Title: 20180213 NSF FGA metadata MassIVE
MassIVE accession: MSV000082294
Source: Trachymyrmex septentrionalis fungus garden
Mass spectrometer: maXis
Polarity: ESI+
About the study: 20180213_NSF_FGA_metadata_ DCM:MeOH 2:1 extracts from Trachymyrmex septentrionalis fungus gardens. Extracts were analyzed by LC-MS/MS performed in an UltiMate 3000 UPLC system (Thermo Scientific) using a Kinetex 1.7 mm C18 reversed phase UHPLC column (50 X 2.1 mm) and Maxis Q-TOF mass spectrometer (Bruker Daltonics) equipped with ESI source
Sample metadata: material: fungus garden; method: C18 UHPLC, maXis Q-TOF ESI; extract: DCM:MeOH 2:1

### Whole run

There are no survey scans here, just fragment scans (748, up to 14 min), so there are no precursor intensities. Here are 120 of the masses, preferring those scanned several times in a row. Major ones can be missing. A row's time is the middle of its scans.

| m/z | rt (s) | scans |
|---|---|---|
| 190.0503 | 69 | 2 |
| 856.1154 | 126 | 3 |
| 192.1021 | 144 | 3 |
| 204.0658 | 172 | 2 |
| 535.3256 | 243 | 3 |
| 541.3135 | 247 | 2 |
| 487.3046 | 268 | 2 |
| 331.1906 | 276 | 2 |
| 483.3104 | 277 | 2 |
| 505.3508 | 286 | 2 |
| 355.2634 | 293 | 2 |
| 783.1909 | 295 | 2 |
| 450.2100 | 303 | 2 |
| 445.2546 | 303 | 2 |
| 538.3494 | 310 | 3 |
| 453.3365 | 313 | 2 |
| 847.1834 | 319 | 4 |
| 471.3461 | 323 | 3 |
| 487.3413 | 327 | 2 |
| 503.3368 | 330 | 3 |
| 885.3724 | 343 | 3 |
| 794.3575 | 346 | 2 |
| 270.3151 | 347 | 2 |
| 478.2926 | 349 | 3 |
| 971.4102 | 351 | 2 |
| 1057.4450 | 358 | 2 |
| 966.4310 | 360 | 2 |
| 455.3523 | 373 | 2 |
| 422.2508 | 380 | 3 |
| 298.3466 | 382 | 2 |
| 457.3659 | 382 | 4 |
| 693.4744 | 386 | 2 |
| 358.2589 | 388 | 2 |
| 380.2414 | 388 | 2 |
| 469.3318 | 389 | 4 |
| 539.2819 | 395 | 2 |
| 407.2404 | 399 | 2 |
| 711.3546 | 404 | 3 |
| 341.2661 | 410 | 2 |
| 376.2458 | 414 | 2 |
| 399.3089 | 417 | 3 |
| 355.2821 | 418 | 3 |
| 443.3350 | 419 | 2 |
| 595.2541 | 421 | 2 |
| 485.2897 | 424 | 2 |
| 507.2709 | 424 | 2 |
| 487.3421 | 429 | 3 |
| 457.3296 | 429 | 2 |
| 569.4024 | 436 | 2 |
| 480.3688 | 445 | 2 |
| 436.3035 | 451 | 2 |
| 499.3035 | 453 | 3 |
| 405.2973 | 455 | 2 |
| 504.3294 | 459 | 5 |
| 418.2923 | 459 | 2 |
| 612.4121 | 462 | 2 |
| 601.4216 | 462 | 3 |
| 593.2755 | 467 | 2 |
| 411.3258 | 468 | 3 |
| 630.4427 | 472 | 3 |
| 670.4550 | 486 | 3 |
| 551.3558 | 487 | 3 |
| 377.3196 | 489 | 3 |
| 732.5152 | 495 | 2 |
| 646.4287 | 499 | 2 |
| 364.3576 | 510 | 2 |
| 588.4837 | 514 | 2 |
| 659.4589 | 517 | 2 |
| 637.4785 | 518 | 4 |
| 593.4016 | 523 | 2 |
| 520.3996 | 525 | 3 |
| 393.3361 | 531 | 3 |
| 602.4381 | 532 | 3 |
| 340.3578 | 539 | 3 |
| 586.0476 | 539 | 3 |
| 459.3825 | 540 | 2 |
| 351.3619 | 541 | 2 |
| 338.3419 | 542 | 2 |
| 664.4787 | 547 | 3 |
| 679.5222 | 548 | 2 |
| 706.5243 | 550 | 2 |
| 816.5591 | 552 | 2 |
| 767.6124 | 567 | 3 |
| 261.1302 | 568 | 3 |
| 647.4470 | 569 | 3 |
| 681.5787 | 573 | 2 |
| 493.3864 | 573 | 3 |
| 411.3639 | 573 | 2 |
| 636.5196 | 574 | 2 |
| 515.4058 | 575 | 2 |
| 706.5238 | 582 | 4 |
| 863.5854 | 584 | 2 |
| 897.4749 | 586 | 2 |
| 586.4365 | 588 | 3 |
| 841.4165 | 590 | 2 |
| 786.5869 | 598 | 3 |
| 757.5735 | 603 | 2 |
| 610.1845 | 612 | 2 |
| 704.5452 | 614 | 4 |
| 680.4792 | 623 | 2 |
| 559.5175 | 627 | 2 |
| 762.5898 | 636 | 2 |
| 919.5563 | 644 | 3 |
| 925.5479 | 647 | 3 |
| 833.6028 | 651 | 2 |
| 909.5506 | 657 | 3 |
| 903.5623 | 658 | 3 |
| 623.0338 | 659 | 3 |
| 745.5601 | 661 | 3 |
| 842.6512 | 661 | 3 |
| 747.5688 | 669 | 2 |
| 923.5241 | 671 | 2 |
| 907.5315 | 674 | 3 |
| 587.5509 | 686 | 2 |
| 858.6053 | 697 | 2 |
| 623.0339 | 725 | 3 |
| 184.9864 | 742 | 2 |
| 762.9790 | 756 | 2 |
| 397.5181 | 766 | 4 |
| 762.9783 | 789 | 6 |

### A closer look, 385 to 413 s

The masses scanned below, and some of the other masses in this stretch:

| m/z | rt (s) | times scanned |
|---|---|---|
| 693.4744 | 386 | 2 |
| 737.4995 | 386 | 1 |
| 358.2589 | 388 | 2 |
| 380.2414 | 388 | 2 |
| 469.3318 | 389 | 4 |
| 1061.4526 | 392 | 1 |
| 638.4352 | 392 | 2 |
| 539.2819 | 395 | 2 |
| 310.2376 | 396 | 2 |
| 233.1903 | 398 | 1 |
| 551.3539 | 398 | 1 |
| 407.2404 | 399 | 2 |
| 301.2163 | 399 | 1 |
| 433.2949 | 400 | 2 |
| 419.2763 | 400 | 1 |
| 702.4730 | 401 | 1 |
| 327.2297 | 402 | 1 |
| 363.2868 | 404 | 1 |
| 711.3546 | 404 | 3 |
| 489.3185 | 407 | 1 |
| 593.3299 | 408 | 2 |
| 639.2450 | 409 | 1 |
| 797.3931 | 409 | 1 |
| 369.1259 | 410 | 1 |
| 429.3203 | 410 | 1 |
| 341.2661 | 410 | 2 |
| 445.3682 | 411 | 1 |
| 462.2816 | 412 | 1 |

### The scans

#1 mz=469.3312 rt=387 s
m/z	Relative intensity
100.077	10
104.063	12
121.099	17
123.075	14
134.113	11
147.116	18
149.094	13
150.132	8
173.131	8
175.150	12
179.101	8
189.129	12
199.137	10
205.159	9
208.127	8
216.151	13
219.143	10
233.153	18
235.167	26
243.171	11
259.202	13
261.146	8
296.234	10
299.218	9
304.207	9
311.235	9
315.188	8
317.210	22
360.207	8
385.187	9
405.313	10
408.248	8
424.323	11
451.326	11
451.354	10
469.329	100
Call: Ion formula C30H45O4+; adduct and structure open.

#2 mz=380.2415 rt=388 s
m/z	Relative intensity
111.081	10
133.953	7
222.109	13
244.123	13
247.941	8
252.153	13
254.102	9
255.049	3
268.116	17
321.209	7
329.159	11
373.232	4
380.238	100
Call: Ion formula probably C19H35NNaO5+. This ion alone may not settle the call.

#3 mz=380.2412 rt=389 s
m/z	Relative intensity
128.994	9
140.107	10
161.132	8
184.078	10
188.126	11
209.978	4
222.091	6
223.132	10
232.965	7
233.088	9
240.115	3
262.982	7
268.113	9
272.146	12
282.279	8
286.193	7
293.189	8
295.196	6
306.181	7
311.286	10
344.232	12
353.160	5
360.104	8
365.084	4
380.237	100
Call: Ion formula probably C19H35NNaO5+. This ion alone may not settle the call.

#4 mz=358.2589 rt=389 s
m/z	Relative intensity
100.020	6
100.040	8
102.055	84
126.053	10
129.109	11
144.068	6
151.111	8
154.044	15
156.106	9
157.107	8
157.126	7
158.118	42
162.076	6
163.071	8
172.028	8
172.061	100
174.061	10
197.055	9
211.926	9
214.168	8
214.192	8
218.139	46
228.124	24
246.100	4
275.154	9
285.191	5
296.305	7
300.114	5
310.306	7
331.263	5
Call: Ion formula probably C19H36NO5+.
Peaks: m/z 228.124 C11H18NO4+ loss of C8H18O; m/z 218.139 C10H20NO4+ loss of C9H16O; m/z 172.061 C7H10NO4+ loss of C12H26O; m/z 162.076 C6H12NO4+ loss of C13H24O; m/z 158.118 C8H16NO2+; m/z 151.111 C10H15O+; m/z 102.055 C4H8NO2+; m/z 100.040 C4H6NO2+

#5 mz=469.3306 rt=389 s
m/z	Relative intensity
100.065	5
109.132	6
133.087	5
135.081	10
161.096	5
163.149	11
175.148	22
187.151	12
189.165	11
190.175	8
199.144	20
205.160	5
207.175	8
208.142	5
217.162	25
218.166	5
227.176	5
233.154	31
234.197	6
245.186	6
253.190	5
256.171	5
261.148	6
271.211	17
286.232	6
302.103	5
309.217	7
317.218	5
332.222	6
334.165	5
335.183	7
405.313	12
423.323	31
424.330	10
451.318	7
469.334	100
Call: Ion formula C30H45O4+; adduct and structure open.

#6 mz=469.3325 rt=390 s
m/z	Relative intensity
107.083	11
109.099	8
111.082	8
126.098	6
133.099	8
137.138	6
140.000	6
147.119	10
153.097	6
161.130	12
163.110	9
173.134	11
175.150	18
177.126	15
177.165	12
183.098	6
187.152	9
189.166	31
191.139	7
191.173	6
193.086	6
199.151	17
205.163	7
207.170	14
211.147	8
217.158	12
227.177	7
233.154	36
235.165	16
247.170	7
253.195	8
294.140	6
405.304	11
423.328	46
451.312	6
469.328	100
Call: Ion formula probably C30H45O4+.

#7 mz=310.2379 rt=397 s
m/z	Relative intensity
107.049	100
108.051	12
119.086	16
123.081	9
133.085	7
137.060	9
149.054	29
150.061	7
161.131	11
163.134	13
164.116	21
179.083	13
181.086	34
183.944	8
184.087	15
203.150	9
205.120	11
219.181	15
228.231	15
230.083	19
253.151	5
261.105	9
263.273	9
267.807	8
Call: Ion formula probably C18H32NO3+.
Peaks: m/z 228.231 C14H30NO+ loss of C4H2O2; m/z 181.086 C10H13O3+ loss of C8H19N; m/z 137.060 C8H9O2+ loss of C10H23NO; m/z 123.081 C8H11O+ loss of C10H21NO2; m/z 119.086 C9H11+ loss of C9H21NO3; m/z 107.049 C7H7O+

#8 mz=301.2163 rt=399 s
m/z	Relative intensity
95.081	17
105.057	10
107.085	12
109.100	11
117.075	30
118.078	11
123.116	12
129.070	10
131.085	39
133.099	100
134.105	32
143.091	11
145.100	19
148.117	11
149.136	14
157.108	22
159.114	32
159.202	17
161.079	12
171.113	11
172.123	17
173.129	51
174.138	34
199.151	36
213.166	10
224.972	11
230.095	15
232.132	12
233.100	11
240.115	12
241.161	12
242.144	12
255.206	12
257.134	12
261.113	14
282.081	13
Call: Ion formula C20H29O2+; adduct and structure open. Some main peaks are unassigned, so the spectrum may be mixed.

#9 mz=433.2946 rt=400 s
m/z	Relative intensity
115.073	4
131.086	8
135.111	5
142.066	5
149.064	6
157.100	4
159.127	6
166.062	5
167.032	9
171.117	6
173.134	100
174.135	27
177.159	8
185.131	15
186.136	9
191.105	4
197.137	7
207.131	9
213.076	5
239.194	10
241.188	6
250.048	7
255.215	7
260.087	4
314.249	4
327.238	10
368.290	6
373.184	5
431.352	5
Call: Small ions: 171.117 C13H15+, 131.086 C10H11+. Formula: undetermined. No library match.

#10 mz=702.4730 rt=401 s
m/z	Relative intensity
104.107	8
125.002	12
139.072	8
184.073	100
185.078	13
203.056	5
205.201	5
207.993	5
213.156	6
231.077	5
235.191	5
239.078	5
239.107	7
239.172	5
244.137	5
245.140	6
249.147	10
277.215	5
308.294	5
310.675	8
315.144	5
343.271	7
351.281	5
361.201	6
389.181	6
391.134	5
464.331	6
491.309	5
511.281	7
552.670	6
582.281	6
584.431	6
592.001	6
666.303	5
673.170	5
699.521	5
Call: Ion formula probably C37H69NO9P+.
Peaks: m/z 491.309 C25H48O7P+; m/z 464.331 C27H47NO3P+; m/z 361.201 C21H29O5+; m/z 308.294 C20H38NO+; m/z 277.215 C18H29O2+; m/z 249.147 C15H21O3+; m/z 239.107 C16H15O2+; m/z 235.191 C12H27O4+; m/z 231.077 C10H16O4P+; m/z 203.056 C8H11O6+; m/z 184.073 C5H15NO4P+; m/z 104.107 C5H14NO+

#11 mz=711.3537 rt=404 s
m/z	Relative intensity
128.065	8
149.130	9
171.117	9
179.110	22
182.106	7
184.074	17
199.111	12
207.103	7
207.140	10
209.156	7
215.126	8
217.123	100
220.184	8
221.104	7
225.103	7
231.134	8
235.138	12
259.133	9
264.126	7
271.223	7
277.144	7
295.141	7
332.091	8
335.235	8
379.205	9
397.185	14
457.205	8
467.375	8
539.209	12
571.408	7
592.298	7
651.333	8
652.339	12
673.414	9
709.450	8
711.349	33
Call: Small ions: 171.117 C13H15+. Formula candidates: C38H56NaO9S+ 0.10. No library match.

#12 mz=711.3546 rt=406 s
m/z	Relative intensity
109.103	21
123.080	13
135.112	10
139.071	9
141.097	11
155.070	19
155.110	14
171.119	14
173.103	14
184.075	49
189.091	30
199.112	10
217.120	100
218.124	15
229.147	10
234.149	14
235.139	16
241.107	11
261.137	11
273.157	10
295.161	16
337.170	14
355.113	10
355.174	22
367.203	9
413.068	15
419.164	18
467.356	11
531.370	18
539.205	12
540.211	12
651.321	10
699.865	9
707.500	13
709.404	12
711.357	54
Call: Formula: undetermined. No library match.

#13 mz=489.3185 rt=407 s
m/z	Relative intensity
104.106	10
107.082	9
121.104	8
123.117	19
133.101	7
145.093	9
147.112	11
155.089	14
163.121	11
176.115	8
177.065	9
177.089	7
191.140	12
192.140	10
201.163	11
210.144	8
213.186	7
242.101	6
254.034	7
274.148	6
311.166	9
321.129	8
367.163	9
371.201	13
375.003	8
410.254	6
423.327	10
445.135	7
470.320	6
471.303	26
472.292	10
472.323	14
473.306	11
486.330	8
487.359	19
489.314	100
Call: Mass differences fit NH3 to 472.292. Small ions: 147.112 C6H15N2O2+, 133.101 C10H13+, 123.117 C9H15+, 104.106 C5H14NO+. Often a marker: 104.106 (choline); isomers are possible. Formula: undetermined. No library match.

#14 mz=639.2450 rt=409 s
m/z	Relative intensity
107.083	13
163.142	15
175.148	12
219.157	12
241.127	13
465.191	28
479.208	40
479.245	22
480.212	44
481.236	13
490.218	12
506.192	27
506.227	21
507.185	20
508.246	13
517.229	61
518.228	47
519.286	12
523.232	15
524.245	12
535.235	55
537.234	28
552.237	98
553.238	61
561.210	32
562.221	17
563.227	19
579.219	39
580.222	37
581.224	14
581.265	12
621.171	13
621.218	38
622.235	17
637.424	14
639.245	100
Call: C35H35N4O8+; most likely C35H34N4O8 as [M+H]+. No structure assigned. A better scan would help confirm this.
Peaks: m/z 639.245 C35H35N4O8+ (precursor); m/z 579.219 C33H31N4O6+ loss of C2H4O2; m/z 563.227 C33H31N4O5+ loss of C2H4O3; m/z 561.210 C33H29N4O5+ loss of C2H6O3; m/z 524.245 C33H34NO5+ loss of C2HN3O3; m/z 508.246 C33H34NO4+ loss of C2HN3O4; m/z 241.127 C9H21O7+; m/z 175.148 C13H19+

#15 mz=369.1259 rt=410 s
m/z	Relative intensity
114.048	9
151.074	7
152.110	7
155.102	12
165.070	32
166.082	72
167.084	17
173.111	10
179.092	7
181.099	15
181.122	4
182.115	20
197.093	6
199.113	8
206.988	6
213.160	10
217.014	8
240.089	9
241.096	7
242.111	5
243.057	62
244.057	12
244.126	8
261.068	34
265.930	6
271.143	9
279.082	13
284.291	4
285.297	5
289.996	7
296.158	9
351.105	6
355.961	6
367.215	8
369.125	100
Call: Ion formula C21H22O4P+; adduct and structure open.

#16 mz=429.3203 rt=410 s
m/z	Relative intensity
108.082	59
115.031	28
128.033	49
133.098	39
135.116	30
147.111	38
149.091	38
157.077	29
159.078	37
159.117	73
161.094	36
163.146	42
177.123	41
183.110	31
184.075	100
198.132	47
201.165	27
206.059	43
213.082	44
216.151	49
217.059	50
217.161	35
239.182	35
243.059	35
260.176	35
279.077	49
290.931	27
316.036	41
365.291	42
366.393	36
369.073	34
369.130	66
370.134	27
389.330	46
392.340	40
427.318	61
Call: Small ions: 159.117 C12H15+, 149.091 C5H13N2O3+, 147.111 C6H15N2O2+. Formula: undetermined. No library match.

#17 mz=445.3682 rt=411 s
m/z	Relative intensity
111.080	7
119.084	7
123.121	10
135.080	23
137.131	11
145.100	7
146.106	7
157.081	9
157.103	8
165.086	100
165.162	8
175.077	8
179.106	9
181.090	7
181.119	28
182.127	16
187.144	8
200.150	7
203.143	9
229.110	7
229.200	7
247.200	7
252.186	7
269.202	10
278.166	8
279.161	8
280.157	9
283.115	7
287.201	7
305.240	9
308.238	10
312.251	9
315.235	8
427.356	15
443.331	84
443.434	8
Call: Ion formula probably C29H49O3+. Some main peaks are unassigned, so the spectrum may be mixed.

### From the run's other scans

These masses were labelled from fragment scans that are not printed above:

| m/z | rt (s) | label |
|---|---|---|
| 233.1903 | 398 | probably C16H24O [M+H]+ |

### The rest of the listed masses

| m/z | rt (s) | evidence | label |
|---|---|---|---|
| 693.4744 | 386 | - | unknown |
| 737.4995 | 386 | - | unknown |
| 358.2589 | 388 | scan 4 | tentatively C19H36NO5+ |
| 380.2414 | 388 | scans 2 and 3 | tentatively C19H35NNaO5+ |
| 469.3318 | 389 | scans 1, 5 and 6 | probably C30H45O4+ |
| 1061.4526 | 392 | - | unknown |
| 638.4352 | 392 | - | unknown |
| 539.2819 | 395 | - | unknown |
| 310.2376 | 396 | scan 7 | tentatively C18H32NO3+ |
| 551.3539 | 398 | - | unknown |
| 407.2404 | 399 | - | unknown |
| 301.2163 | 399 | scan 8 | probably C20H29O2+ (the spectrum may be mixed) |
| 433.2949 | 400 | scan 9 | unknown |
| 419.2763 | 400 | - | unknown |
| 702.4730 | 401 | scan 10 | tentatively C37H69NO9P+ |
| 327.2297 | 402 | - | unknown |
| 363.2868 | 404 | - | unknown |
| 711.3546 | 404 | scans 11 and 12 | unknown |
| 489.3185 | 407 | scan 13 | unknown |
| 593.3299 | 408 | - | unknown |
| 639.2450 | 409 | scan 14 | probably C35H34N4O8 [M+H]+ |
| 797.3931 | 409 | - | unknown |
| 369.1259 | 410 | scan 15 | probably C21H22O4P+ |
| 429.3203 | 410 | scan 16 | unknown |
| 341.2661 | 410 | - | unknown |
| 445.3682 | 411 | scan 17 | tentatively C29H49O3+ (the spectrum may be mixed) |
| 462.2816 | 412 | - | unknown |